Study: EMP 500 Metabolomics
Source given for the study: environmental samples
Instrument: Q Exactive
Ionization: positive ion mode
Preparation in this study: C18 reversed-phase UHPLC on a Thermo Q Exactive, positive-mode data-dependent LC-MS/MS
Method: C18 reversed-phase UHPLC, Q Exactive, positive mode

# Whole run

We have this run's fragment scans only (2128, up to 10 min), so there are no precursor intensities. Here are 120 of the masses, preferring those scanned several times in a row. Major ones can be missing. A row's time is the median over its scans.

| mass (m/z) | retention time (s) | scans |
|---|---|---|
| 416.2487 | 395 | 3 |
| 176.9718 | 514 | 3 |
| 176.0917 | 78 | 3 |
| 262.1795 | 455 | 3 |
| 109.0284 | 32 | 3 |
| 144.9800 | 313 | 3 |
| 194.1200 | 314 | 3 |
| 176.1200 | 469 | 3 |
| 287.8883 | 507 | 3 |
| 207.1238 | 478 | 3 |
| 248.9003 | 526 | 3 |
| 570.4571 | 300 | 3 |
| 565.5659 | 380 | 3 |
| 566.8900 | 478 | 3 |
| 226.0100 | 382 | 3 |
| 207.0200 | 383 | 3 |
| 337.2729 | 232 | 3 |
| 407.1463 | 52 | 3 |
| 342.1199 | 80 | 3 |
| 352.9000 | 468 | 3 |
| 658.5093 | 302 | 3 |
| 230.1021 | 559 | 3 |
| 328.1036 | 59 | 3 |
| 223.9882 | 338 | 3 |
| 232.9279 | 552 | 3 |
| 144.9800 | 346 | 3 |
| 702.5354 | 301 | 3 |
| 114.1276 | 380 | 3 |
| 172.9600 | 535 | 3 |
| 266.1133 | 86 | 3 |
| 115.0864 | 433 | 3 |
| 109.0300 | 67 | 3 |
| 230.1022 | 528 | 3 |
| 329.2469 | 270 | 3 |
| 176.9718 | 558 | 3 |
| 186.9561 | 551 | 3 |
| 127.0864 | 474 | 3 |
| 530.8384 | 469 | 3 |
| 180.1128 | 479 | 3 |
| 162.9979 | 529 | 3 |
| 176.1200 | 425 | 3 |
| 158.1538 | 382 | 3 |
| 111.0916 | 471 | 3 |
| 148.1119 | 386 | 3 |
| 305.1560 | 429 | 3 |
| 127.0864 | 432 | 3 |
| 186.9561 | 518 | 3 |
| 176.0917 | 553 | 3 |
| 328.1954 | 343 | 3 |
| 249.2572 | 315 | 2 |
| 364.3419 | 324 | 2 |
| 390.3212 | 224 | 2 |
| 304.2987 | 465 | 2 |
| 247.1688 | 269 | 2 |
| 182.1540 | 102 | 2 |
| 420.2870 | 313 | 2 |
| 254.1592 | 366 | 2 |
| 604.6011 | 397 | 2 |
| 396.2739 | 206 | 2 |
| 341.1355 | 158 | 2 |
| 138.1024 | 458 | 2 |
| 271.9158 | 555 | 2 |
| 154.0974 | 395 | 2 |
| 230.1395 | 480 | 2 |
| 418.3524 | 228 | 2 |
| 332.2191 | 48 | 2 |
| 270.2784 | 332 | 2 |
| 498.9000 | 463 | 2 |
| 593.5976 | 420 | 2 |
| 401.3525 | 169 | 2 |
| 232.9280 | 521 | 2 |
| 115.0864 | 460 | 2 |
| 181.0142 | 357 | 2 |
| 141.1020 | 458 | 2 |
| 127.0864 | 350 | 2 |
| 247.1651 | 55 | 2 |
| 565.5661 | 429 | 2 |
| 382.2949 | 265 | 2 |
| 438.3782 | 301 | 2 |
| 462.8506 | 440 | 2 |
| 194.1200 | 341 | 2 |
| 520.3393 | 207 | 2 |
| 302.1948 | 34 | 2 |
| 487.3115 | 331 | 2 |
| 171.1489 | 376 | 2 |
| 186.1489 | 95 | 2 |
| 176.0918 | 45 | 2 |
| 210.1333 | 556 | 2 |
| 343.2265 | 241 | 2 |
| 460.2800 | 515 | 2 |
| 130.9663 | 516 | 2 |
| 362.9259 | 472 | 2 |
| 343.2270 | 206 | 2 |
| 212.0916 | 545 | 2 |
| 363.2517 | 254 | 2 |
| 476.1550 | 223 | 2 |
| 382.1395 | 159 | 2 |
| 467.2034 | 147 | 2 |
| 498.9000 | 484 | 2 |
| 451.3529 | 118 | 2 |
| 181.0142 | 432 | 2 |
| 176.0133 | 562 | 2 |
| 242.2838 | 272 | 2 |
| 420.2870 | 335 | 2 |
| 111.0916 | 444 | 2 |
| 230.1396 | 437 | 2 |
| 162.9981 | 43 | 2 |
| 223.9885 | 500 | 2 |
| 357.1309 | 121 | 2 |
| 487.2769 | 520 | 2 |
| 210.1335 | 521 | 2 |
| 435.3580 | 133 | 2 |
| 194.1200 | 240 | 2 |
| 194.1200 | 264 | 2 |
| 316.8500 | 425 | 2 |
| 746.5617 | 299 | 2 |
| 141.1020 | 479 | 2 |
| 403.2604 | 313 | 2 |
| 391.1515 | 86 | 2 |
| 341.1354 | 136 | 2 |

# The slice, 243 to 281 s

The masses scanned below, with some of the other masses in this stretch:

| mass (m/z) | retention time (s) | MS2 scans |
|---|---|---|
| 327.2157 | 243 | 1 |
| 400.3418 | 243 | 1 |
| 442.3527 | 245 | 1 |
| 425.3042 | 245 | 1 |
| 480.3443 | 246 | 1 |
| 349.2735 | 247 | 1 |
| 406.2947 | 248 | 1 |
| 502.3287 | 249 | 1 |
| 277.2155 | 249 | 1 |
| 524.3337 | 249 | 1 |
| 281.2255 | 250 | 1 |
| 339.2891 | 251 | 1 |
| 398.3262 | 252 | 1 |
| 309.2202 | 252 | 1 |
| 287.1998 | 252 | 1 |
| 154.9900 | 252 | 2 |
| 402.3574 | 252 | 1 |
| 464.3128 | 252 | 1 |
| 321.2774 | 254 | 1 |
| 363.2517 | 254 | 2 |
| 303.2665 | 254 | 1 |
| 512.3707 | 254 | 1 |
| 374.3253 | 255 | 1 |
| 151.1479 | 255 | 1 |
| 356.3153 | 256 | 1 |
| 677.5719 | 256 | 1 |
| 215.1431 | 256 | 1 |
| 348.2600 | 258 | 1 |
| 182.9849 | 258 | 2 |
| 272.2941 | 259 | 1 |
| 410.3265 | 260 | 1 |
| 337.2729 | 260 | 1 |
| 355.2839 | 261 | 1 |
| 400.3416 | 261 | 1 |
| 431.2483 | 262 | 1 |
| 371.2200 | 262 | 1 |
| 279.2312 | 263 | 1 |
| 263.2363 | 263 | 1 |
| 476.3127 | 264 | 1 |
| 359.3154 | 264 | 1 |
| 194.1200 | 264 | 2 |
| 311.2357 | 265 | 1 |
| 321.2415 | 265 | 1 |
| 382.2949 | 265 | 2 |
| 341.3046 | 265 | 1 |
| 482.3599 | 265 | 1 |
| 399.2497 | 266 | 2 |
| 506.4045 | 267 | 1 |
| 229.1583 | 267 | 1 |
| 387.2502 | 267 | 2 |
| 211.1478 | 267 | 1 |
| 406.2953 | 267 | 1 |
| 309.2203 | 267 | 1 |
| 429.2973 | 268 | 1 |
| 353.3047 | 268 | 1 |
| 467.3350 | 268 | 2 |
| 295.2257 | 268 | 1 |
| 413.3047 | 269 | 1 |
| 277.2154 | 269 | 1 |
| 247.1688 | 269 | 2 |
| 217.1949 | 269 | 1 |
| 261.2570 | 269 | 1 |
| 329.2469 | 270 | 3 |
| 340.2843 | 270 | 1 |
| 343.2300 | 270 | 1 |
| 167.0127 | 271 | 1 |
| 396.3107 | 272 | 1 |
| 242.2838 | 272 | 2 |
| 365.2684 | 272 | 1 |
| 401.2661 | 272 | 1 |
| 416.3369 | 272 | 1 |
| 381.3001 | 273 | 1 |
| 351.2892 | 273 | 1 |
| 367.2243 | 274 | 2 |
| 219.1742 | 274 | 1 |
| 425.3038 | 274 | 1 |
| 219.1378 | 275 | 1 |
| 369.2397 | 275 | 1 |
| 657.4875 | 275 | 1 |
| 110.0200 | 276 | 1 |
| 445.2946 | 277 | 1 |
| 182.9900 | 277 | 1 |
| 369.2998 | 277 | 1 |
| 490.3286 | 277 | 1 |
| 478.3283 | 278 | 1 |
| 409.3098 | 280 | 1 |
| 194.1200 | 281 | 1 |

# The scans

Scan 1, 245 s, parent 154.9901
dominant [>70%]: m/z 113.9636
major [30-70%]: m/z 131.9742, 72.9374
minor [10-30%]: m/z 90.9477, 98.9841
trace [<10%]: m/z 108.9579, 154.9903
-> Likely inorganic or metal-containing ion.

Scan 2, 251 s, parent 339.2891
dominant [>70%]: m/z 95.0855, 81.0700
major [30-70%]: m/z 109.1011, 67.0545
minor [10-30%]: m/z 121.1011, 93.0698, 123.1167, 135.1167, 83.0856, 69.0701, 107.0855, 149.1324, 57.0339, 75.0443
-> Ion formula C21H39O3+; adduct and structure open.
Peaks: 149.1324: C11H17+ | 135.1167: C10H15+ | 123.1167: C9H15+ | 121.1011: C9H13+ | 109.1011: C8H13+ | 107.0855: C8H11+ | 95.0855: C7H11+ | 93.0698: C7H9+ | 83.0856: C6H11+ | 81.0700: C6H9+ | 75.0443: C3H7O2+ | 69.0701: C5H9+ | 67.0545: C5H7+ | 57.0339: C3H5O+

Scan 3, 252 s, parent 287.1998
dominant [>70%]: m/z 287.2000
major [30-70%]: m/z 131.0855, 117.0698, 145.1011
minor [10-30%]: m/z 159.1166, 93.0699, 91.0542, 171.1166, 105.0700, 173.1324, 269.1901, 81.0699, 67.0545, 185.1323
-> Ion formula C19H27O2+; adduct and structure open.
Peaks: 287.2000: C19H27O2+ precursor | 269.1901: C19H25O+ loss of H2O | 185.1323: C14H17+ | 173.1324: C13H17+ | 171.1166: C13H15+ | 159.1166: C12H15+ | 145.1011: C11H13+ | 131.0855: C10H11+ | 117.0698: C9H9+ | 105.0700: C8H9+ | 93.0699: C7H9+ | 91.0542: C7H7+ | 81.0699: C6H9+ | 67.0545: C5H7+

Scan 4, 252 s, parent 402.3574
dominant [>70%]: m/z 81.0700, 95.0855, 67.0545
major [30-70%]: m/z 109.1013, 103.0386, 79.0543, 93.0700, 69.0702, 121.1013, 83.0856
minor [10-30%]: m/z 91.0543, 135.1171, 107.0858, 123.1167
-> Ranked ion formulas (unconfirmed): C23H48NO4+ 0.89. Under C23H48NO4+: fragments: 135.1171 C10H15+, 123.1167 C9H15+, 121.1013 C9H13+, 109.1013 C8H13+, 107.0858 C8H11+, 103.0386 C4H7O3+, 95.0855 C7H11+, 93.0700 C7H9+, 91.0543 C7H7+, 83.0856 C6H11+, 81.0700 C6H9+, 79.0543 C6H7+, 69.0702 C5H9+, 67.0545 C5H7+.

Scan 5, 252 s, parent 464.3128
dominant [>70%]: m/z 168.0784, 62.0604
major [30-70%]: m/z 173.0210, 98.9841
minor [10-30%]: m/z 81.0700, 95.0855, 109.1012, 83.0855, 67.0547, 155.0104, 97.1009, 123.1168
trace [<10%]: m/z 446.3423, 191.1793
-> Tentatively the lipid LPE O-18:2 (C23H46NO6P, [M+H]+).
Peaks: 191.1793: C14H23+ | 173.0210: C3H10O6P+ | 168.0784: C5H15NO3P+ | 155.0104: C3H8O5P+ | 123.1168: C9H15+ | 109.1012: C8H13+ | 98.9841: H4O4P+ | 97.1009: C7H13+ | 95.0855: C7H11+ | 83.0855: C6H11+ | 81.0700: C6H9+ | 67.0547: C5H7+ | 62.0604: C2H8NO+

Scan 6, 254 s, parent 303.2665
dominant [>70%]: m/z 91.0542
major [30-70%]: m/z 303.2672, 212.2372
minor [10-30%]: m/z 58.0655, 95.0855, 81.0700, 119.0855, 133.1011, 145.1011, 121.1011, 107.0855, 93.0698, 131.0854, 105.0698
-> Best ion formula, uncertain: C21H35O+.
Peaks: 303.2672: C21H35O+ precursor | 145.1011: C11H13+ | 133.1011: C10H13+ | 131.0854: C10H11+ | 121.1011: C9H13+ | 119.0855: C9H11+ | 107.0855: C8H11+ | 105.0698: C8H9+ | 95.0855: C7H11+ | 93.0698: C7H9+ | 91.0542: C7H7+ | 81.0700: C6H9+

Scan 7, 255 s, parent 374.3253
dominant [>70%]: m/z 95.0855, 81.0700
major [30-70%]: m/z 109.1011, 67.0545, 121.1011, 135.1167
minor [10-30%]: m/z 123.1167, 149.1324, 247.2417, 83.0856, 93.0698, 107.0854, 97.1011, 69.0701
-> Level 3: C21H40O4 | [M+NH4]+ | MG 18:1 or isomer. Class: monoacylglycerol.
Peaks: 247.2417: C18H31+ | 149.1324: C11H17+ | 135.1167: C10H15+ | 123.1167: C9H15+ | 121.1011: C9H13+ | 109.1011: C8H13+ | 107.0854: C8H11+ | 97.1011: C7H13+ | 95.0855: C7H11+ | 93.0698: C7H9+ | 83.0856: C6H11+ | 81.0700: C6H9+

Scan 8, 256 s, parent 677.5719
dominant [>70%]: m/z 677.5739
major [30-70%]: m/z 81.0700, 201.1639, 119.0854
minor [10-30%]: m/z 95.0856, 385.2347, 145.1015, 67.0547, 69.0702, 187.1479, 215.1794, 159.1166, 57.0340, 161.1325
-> Ranked ion formulas (unconfirmed): C42H77O6+ 0.51. The first would be C42H76O6 as [M+H]+. Under C42H77O6+: peaks explained: 215.1794 C16H23+, 201.1639 C15H21+, 187.1479 C14H19+, 161.1325 C12H17+, 159.1166 C12H15+, 145.1015 C11H13+, 119.0854 C9H11+, 95.0856 C7H11+, 81.0700 C6H9+, 69.0702 C5H9+, 67.0547 C5H7+, 57.0340 C3H5O+.

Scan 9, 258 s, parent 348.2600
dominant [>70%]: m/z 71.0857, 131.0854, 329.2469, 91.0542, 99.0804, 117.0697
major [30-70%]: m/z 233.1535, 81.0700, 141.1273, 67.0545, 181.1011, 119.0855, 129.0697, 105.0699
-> Fragments with one fitting formula: 141.1273 C9H17O+, 131.0854 C10H11+, 129.0697 C10H9+, 119.0855 C9H11+, 117.0697 C9H9+, 105.0699 C8H9+, 99.0804 C6H11O+, 91.0542 C7H7+, 81.0700 C6H9+, 71.0857 C5H11+, 67.0545 C5H7+.

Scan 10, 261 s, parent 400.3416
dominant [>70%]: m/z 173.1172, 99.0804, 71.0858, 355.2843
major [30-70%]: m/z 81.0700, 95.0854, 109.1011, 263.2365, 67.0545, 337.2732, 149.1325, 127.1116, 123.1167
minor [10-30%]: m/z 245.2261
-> Ion C23H46NO4+, likely [M+NH4]+ of C23H42O4; structure open.
Peaks: 355.2843: C21H39O4+ loss of C2H7N | 337.2732: C21H37O3+ | 173.1172: C9H17O3+ | 149.1325: C11H17+ | 127.1116: C8H15O+ | 123.1167: C9H15+ | 109.1011: C8H13+ | 99.0804: C6H11O+ | 95.0854: C7H11+ | 81.0700: C6H9+ | 71.0858: C5H11+ | 67.0545: C5H7+

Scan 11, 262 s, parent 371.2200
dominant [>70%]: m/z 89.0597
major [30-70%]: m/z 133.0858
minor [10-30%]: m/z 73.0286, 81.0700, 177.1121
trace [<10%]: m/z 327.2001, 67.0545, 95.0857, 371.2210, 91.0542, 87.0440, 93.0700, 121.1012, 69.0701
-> Ion C23H31O4+, likely [M+H]+ of C23H30O4; structure open. This scan alone may not settle the call.
Peaks: 371.2210: C23H31O4+ precursor | 121.1012: C9H13+ | 95.0857: C7H11+ | 93.0700: C7H9+ | 91.0542: C7H7+ | 87.0440: C4H7O2+ | 81.0700: C6H9+ | 73.0286: C3H5O2+ | 69.0701: C5H9+ | 67.0545: C5H7+

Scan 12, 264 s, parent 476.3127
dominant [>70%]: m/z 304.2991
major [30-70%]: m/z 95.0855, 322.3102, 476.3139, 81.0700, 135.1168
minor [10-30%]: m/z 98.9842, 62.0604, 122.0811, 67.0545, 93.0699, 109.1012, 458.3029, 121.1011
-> Ion C24H47NO6P+, likely [M+H]+ of C24H46NO6P; structure open.
Peaks: 476.3139: C24H47NO6P+ precursor | 458.3029: C24H45NO5P+ loss of H2O | 322.3102: C21H40NO+ | 304.2991: C21H38N+ | 135.1168: C10H15+ | 122.0811: C4H12NO3+ | 121.1011: C9H13+ | 109.1012: C8H13+ | 98.9842: H4O4P+ | 95.0855: C7H11+ | 93.0699: C7H9+ | 81.0700: C6H9+ | 67.0545: C5H7+ | 62.0604: C2H8NO+

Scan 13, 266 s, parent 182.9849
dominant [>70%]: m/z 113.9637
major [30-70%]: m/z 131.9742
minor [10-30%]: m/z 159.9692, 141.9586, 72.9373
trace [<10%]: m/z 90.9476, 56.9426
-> Likely inorganic or metal-containing ion.

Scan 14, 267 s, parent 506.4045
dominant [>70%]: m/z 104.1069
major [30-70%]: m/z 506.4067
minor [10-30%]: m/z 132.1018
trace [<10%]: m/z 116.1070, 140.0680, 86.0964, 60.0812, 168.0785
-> Fragments with one fitting formula: 132.1018 C6H14NO2+, 116.1070 C6H14NO+, 104.1069 C5H14NO+, 86.0964 C5H12N+. Ranked ion formulas (unconfirmed): C27H56NO7+ 0.83.

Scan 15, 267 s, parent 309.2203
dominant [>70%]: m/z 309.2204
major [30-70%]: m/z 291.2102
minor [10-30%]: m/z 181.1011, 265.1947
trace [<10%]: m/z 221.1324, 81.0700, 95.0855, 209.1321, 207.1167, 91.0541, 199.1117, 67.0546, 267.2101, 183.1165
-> Ion formula C22H29O+; adduct and structure open.
Peaks: 309.2204: C22H29O+ precursor | 291.2102: C22H27+ loss of H2O | 267.2101: C20H27+ loss of C2H2O | 265.1947: C20H25+ loss of C2H4O | 221.1324: C17H17+ loss of C5H12O | 209.1321: C16H17+ | 207.1167: C16H15+ | 199.1117: C14H15O+ | 183.1165: C14H15+ | 181.1011: C14H13+ | 95.0855: C7H11+ | 91.0541: C7H7+ | 81.0700: C6H9+ | 67.0546: C5H7+

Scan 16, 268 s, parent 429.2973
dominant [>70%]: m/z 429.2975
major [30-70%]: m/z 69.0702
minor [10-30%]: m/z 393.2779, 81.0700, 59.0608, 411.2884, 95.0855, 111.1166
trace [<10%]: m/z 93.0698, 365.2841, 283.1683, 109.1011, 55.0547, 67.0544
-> Best ion formula, uncertain: C27H41O4+. This scan alone may not settle the call.
Peaks: 429.2975: C27H41O4+ precursor | 411.2884: C27H39O3+ loss of H2O | 393.2779: C27H37O2+ loss of 2 H2O | 365.2841: C26H37O+ loss of CH2O2 + H2O | 283.1683: C19H23O2+ | 111.1166: C8H15+ | 109.1011: C8H13+ | 95.0855: C7H11+ | 93.0698: C7H9+ | 81.0700: C6H9+ | 69.0702: C5H9+ | 67.0544: C5H7+ | 55.0547: C4H7+

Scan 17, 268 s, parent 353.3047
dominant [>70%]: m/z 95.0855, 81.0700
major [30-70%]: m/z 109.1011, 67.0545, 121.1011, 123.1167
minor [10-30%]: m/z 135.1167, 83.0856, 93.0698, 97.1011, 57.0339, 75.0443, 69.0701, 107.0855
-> Ion formula C22H41O3+; adduct and structure open. Likely class: Glycerolipids.
Peaks: 135.1167: C10H15+ | 123.1167: C9H15+ | 121.1011: C9H13+ | 109.1011: C8H13+ | 107.0855: C8H11+ | 97.1011: C7H13+ | 95.0855: C7H11+ | 93.0698: C7H9+ | 83.0856: C6H11+ | 81.0700: C6H9+ | 75.0443: C3H7O2+ | 69.0701: C5H9+ | 67.0545: C5H7+ | 57.0339: C3H5O+

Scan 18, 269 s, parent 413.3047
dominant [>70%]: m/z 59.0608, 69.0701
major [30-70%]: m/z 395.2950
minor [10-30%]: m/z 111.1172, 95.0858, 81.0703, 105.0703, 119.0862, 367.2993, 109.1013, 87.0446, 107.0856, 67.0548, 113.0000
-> Ion formula C27H41O3+; adduct and structure open.
Peaks: 395.2950: C27H39O2+ loss of H2O | 367.2993: C26H39O+ loss of CH2O2 | 119.0862: C9H11+ | 111.1172: C8H15+ | 109.1013: C8H13+ | 107.0856: C8H11+ | 105.0703: C8H9+ | 95.0858: C7H11+ | 87.0446: C4H7O2+ | 81.0703: C6H9+ | 69.0701: C5H9+ | 67.0548: C5H7+

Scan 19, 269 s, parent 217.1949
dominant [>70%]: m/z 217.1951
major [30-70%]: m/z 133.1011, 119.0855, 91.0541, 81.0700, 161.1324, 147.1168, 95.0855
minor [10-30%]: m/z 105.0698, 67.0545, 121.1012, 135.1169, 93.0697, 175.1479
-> Ion formula C16H25+; adduct and structure open.
Peaks: 217.1951: C16H25+ precursor | 175.1479: C13H19+ loss of C3H6 | 161.1324: C12H17+ loss of C4H8 | 147.1168: C11H15+ loss of C5H10 | 135.1169: C10H15+ loss of C6H10 | 133.1011: C10H13+ loss of C6H12 | 121.1012: C9H13+ loss of C7H12 | 119.0855: C9H11+ loss of C7H14 | 105.0698: C8H9+ | 95.0855: C7H11+ | 93.0697: C7H9+ | 91.0541: C7H7+ | 81.0700: C6H9+ | 67.0545: C5H7+

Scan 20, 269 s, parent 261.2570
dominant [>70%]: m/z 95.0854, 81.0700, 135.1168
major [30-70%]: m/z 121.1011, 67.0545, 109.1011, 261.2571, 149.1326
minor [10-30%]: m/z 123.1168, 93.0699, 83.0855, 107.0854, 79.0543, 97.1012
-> Ion formula C19H33+; adduct and structure open.
Peaks: 261.2571: C19H33+ precursor | 149.1326: C11H17+ | 135.1168: C10H15+ | 123.1168: C9H15+ | 121.1011: C9H13+ | 109.1011: C8H13+ | 107.0854: C8H11+ | 97.1012: C7H13+ | 95.0854: C7H11+ | 93.0699: C7H9+ | 83.0855: C6H11+ | 81.0700: C6H9+ | 79.0543: C6H7+ | 67.0545: C5H7+

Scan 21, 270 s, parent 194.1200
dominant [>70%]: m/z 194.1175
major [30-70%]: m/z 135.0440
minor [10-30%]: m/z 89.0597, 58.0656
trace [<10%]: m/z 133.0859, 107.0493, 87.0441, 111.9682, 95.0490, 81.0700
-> Ion C11H16NO2+, likely [M+H]+ of C11H15NO2; structure open.
Candidates for C11H15NO2 [M+H]+, with the chance of each: Butyl 4-aminobenzoate, CCCCOC(=O)c1ccc(N)cc1: 0.20 | pentyl pyridine-4-carboxylate, CCCCCOC(=O)c1ccncc1: 0.04 | none of these: 0.76
Peaks: 194.1175: C11H16NO2+ precursor | 135.0440: C8H7O2+ loss of C3H9N | 107.0493: C7H7O+ loss of C4H9NO | 87.0441: C4H7O2+ | 58.0656: C3H8N+

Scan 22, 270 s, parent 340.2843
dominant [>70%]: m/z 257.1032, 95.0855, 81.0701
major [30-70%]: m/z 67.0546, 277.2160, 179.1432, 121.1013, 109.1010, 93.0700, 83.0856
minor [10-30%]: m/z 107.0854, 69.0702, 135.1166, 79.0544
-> Ion formula C20H38NO3+; adduct and structure open.
Peaks: 277.2160: C18H29O2+ | 179.1432: C12H19O+ | 135.1166: C10H15+ | 121.1013: C9H13+ | 109.1010: C8H13+ | 107.0854: C8H11+ | 95.0855: C7H11+ | 93.0700: C7H9+ | 83.0856: C6H11+ | 81.0701: C6H9+ | 79.0544: C6H7+ | 69.0702: C5H9+ | 67.0546: C5H7+

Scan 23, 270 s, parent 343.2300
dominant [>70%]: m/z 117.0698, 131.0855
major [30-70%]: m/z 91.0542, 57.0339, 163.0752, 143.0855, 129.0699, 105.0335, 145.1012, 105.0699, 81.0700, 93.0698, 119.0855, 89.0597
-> Fragments with one fitting formula: 143.0855 C11H11+, 131.0855 C10H11+, 129.0699 C10H9+, 119.0855 C9H11+, 117.0698 C9H9+, 105.0699 C8H9+, 93.0698 C7H9+, 91.0542 C7H7+, 89.0597 C4H9O2+, 81.0700 C6H9+, 57.0339 C3H5O+.

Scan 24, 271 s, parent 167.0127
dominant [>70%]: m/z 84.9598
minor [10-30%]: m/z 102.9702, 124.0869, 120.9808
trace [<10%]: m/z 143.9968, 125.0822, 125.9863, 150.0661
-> Reads as calcium adduct ion (CaC5H7N2O2+).

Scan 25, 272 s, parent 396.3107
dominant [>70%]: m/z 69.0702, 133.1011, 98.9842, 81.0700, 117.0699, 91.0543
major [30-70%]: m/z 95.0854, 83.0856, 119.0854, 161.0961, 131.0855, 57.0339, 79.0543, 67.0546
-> Best ion formula, uncertain: C23H42NO4+.
Peaks: 161.0961: C11H13O+ | 133.1011: C10H13+ | 131.0855: C10H11+ | 119.0854: C9H11+ | 117.0699: C9H9+ | 95.0854: C7H11+ | 91.0543: C7H7+ | 83.0856: C6H11+ | 81.0700: C6H9+ | 79.0543: C6H7+ | 69.0702: C5H9+ | 67.0546: C5H7+ | 57.0339: C3H5O+

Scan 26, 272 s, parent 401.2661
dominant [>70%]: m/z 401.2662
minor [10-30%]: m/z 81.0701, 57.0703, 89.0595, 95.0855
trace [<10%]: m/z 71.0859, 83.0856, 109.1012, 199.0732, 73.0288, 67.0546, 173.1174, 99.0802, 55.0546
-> Best ion formula, uncertain: C23H38NaO4+.
Peaks: 401.2662: C23H38NaO4+ precursor | 199.0732: C11H12NaO2+ | 173.1174: C9H17O3+ | 109.1012: C8H13+ | 99.0802: C6H11O+ | 95.0855: C7H11+ | 83.0856: C6H11+ | 81.0701: C6H9+ | 73.0288: C3H5O2+ | 71.0859: C5H11+ | 67.0546: C5H7+ | 57.0703: C4H9+ | 55.0546: C4H7+

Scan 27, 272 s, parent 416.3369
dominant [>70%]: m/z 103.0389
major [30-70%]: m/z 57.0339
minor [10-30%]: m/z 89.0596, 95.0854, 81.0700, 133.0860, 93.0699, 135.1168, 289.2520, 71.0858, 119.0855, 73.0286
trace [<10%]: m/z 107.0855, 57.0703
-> Best ion formula, uncertain: C23H46NO5+.
Peaks: 289.2520: C20H33O+ | 135.1168: C10H15+ | 119.0855: C9H11+ | 107.0855: C8H11+ | 103.0389: C4H7O3+ | 95.0854: C7H11+ | 93.0699: C7H9+ | 81.0700: C6H9+ | 73.0286: C3H5O2+ | 71.0858: C5H11+ | 57.0703: C4H9+ | 57.0339: C3H5O+

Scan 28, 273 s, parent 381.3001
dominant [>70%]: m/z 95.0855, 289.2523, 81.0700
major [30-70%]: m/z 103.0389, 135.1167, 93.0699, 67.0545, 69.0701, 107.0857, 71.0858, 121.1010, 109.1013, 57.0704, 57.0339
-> Ion C23H41O4+, likely [M+H]+ of C23H40O4; structure open. Likely class: Glycerolipids.
Peaks: 289.2523: C20H33O+ loss of C3H8O3 | 135.1167: C10H15+ | 121.1010: C9H13+ | 109.1013: C8H13+ | 107.0857: C8H11+ | 103.0389: C4H7O3+ | 95.0855: C7H11+ | 93.0699: C7H9+ | 81.0700: C6H9+ | 71.0858: C5H11+ | 69.0701: C5H9+ | 67.0545: C5H7+ | 57.0704: C4H9+ | 57.0339: C3H5O+

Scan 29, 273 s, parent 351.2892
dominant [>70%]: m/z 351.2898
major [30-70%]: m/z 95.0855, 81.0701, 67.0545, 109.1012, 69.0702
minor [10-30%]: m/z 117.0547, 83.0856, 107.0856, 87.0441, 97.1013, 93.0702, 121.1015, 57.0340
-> Ion formula C22H39O3+; adduct and structure open. Likely class: Glycerolipids.
Peaks: 351.2898: C22H39O3+ precursor | 121.1015: C9H13+ | 117.0547: C5H9O3+ | 109.1012: C8H13+ | 107.0856: C8H11+ | 97.1013: C7H13+ | 95.0855: C7H11+ | 93.0702: C7H9+ | 87.0441: C4H7O2+ | 83.0856: C6H11+ | 81.0701: C6H9+ | 69.0702: C5H9+ | 67.0545: C5H7+ | 57.0340: C3H5O+

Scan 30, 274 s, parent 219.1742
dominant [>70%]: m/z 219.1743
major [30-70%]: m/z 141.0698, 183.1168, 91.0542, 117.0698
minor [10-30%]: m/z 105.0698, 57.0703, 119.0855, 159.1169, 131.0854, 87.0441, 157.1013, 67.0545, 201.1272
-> Ion C15H23O+, likely [M+H]+ of C15H22O; structure open.
Candidates for C15H22O [M+H]+, with the chance of each: 3,5-Di-tert-butylbenzaldehyde, CC(C)(C)c1cc(C=O)cc(C(C)(C)C)c1: 0.15 | none of these: 0.85
Peaks: 219.1743: C15H23O+ precursor | 159.1169: C12H15+ loss of C3H8O | 157.1013: C12H13+ | 131.0854: C10H11+ loss of C5H12O | 119.0855: C9H11+ | 117.0698: C9H9+ | 105.0698: C8H9+ | 91.0542: C7H7+ | 67.0545: C5H7+ | 57.0703: C4H9+

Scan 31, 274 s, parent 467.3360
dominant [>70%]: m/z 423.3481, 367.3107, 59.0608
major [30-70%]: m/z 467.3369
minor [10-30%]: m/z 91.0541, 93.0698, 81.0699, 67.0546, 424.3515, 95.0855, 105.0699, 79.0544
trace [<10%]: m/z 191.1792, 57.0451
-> Ion formula C27H47O6+; adduct and structure open. Likely class: Fatty Acyls. This scan alone may not settle the call.
Peaks: 467.3369: C27H47O6+ precursor | 423.3481: C26H47O4+ loss of CO2 | 191.1792: C14H23+ | 105.0699: C8H9+ | 95.0855: C7H11+ | 93.0698: C7H9+ | 91.0541: C7H7+ | 81.0699: C6H9+ | 79.0544: C6H7+ | 67.0546: C5H7+

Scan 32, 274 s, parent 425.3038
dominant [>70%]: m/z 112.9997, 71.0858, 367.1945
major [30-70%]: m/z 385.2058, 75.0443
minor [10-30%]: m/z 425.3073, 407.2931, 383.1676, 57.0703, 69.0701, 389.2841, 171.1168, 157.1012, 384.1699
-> Best ion formula, uncertain: C28H41O3+.
Peaks: 425.3073: C28H41O3+ precursor | 407.2931: C28H39O2+ loss of H2O | 389.2841: C28H37O+ loss of 2 H2O | 171.1168: C13H15+ | 157.1012: C12H13+ | 75.0443: C3H7O2+ | 71.0858: C5H11+ | 69.0701: C5H9+ | 57.0703: C4H9+

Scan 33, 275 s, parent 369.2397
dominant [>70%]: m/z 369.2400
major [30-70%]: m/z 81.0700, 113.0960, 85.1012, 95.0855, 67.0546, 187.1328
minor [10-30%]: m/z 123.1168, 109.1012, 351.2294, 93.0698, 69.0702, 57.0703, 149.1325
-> Ion C22H34NaO3+, likely [M+Na]+ of C22H34O3; structure open.
Peaks: 369.2400: C22H34NaO3+ precursor | 351.2294: C22H32NaO2+ loss of H2O | 187.1328: C10H19O3+ | 149.1325: C11H17+ | 123.1168: C9H15+ | 113.0960: C7H13O+ | 109.1012: C8H13+ | 95.0855: C7H11+ | 93.0698: C7H9+ | 85.1012: C6H13+ | 81.0700: C6H9+ | 69.0702: C5H9+ | 67.0546: C5H7+ | 57.0703: C4H9+

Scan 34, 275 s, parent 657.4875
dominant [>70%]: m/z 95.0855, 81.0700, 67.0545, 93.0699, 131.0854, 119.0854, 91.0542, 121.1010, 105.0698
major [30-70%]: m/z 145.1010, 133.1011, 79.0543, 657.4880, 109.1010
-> Best ion formula, uncertain: C44H65O4+.
Peaks: 657.4880: C44H65O4+ precursor | 145.1010: C11H13+ | 133.1011: C10H13+ | 131.0854: C10H11+ | 121.1010: C9H13+ | 119.0854: C9H11+ | 109.1010: C8H13+ | 105.0698: C8H9+ | 95.0855: C7H11+ | 93.0699: C7H9+ | 91.0542: C7H7+ | 81.0700: C6H9+ | 79.0543: C6H7+ | 67.0545: C5H7+

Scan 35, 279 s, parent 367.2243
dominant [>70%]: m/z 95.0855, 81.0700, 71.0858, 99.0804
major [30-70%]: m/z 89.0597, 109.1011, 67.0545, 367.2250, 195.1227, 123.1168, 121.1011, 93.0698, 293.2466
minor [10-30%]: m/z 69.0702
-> Ranked ion formulas (unconfirmed): C17H36O6P+ 0.50. The first would be C17H35O6P as [M+H]+. Under C17H36O6P+: assigned ions: 123.1168 C9H15+, 121.1011 C9H13+, 109.1011 C8H13+, 99.0804 C6H11O+, 95.0855 C7H11+, 93.0698 C7H9+, 89.0597 C4H9O2+, 81.0700 C6H9+, 71.0858 C5H11+, 69.0702 C5H9+, 67.0545 C5H7+.

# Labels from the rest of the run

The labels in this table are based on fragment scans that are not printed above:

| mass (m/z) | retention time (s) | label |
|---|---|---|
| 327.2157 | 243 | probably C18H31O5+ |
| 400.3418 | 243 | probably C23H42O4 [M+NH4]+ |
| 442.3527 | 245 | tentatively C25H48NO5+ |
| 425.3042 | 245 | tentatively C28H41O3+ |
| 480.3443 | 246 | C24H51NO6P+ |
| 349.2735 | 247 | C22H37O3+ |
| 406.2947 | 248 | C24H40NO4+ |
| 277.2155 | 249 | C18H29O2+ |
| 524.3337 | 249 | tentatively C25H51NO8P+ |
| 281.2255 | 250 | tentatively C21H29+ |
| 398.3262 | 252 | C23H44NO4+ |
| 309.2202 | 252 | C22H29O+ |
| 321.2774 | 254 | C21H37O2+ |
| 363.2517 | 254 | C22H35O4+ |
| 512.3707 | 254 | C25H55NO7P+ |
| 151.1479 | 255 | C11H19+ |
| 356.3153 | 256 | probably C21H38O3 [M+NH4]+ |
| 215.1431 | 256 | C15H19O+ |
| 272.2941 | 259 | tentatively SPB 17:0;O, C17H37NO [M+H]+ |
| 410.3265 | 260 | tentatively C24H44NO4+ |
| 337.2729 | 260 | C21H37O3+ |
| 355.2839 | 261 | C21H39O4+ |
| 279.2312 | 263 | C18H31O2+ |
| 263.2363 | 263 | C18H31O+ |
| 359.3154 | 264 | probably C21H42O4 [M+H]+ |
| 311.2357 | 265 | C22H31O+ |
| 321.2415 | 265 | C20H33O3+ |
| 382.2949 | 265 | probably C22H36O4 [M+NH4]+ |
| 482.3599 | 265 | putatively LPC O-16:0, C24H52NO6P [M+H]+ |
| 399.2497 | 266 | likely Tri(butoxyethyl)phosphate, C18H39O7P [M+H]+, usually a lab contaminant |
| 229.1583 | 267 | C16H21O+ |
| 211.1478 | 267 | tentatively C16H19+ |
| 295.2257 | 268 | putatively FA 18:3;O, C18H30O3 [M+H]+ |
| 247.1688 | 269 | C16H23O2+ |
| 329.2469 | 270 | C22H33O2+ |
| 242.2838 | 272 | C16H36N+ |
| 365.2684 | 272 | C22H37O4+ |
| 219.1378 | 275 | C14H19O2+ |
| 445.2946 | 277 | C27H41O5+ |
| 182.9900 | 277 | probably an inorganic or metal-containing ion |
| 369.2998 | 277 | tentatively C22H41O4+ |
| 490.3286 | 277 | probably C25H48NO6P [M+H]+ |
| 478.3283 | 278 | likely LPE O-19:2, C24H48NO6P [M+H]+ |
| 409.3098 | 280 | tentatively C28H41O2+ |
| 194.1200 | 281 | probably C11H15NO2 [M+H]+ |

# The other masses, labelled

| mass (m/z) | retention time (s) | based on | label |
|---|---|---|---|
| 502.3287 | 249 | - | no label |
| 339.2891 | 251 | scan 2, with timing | probably [M+H-H2O]+ of the molecule that gives 374.3253 (tentatively MG 18:1 or an isomer) |
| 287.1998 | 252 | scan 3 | C19H27O2+ |
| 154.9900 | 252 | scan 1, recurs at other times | probably an inorganic or metal-containing ion (perhaps background, or a peak's tail) |
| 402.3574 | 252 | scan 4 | no label |
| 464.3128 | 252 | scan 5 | tentatively LPE O-18:2, C23H46NO6P [M+H]+ |
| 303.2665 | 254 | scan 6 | tentatively C21H35O+ |
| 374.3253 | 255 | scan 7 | tentatively MG 18:1 or an isomer, C21H40O4 [M+NH4]+ |
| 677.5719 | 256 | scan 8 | no label |
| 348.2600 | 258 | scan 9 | no label |
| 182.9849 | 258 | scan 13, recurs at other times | probably an inorganic or metal-containing ion (perhaps background, or a peak's tail) |
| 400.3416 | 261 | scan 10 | probably C23H42O4 [M+NH4]+ |
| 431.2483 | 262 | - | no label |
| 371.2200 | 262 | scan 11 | probably C23H30O4 [M+H]+ |
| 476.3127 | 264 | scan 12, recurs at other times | probably C24H46NO6P [M+H]+ (perhaps background, or a peak's tail) |
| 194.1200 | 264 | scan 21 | probably C11H15NO2 [M+H]+ |
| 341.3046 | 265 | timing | probably [M+H-H2O]+ of the molecule that gives 359.3154 (C21H42O4) |
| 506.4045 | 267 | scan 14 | no label |
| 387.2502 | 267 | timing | probably [M+Na]+ of the molecule that gives 382.2949 (C22H36O4) |
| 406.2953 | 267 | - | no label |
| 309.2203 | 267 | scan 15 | C22H29O+ |
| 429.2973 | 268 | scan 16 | tentatively C27H41O4+ |
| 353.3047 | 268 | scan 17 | C22H41O3+ |
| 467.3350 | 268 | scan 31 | probably C27H47O6+ |
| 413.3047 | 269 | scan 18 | C27H41O3+ |
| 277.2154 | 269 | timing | probably [M+H-H2O]+ of the molecule that gives 295.2257 (putatively FA 18:3;O) |
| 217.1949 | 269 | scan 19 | C16H25+ |
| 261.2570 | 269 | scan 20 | C19H33+ |
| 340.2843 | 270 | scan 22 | C20H38NO3+ |
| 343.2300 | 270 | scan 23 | no label |
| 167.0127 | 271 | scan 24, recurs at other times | probably a calcium adduct ion (perhaps background, or a peak's tail) |
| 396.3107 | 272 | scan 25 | tentatively C23H42NO4+ |
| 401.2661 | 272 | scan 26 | tentatively C23H38NaO4+ |
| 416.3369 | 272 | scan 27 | tentatively C23H46NO5+ |
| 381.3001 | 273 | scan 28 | probably C23H40O4 [M+H]+ |
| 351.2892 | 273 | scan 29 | C22H39O3+ |
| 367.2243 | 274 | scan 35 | no label |
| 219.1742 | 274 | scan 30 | probably C15H22O [M+H]+ |
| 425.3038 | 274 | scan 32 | tentatively C28H41O3+ |
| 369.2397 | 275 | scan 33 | probably C22H34O3 [M+Na]+ |
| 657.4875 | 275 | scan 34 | tentatively C44H65O4+ |
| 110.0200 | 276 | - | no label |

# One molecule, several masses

- At 255 s, 2 masses probably come from one molecule, tentatively MG 18:1 or an isomer (C21H40O4): 374.3253 [M+NH4]+ and 339.2891 [M+H-H2O]+.
- At 264 s, 2 masses probably come from one molecule, C21H42O4: 359.3154 [M+H]+ and 341.3046 [M+H-H2O]+.
- At 265 s, 2 masses probably come from one molecule, C22H36O4: 382.2949 [M+NH4]+ and 387.2502 [M+Na]+.
- At 268 s, 2 masses probably come from one molecule, putatively FA 18:3;O (C18H30O3): 295.2257 [M+H]+ and 277.2154 [M+H-H2O]+.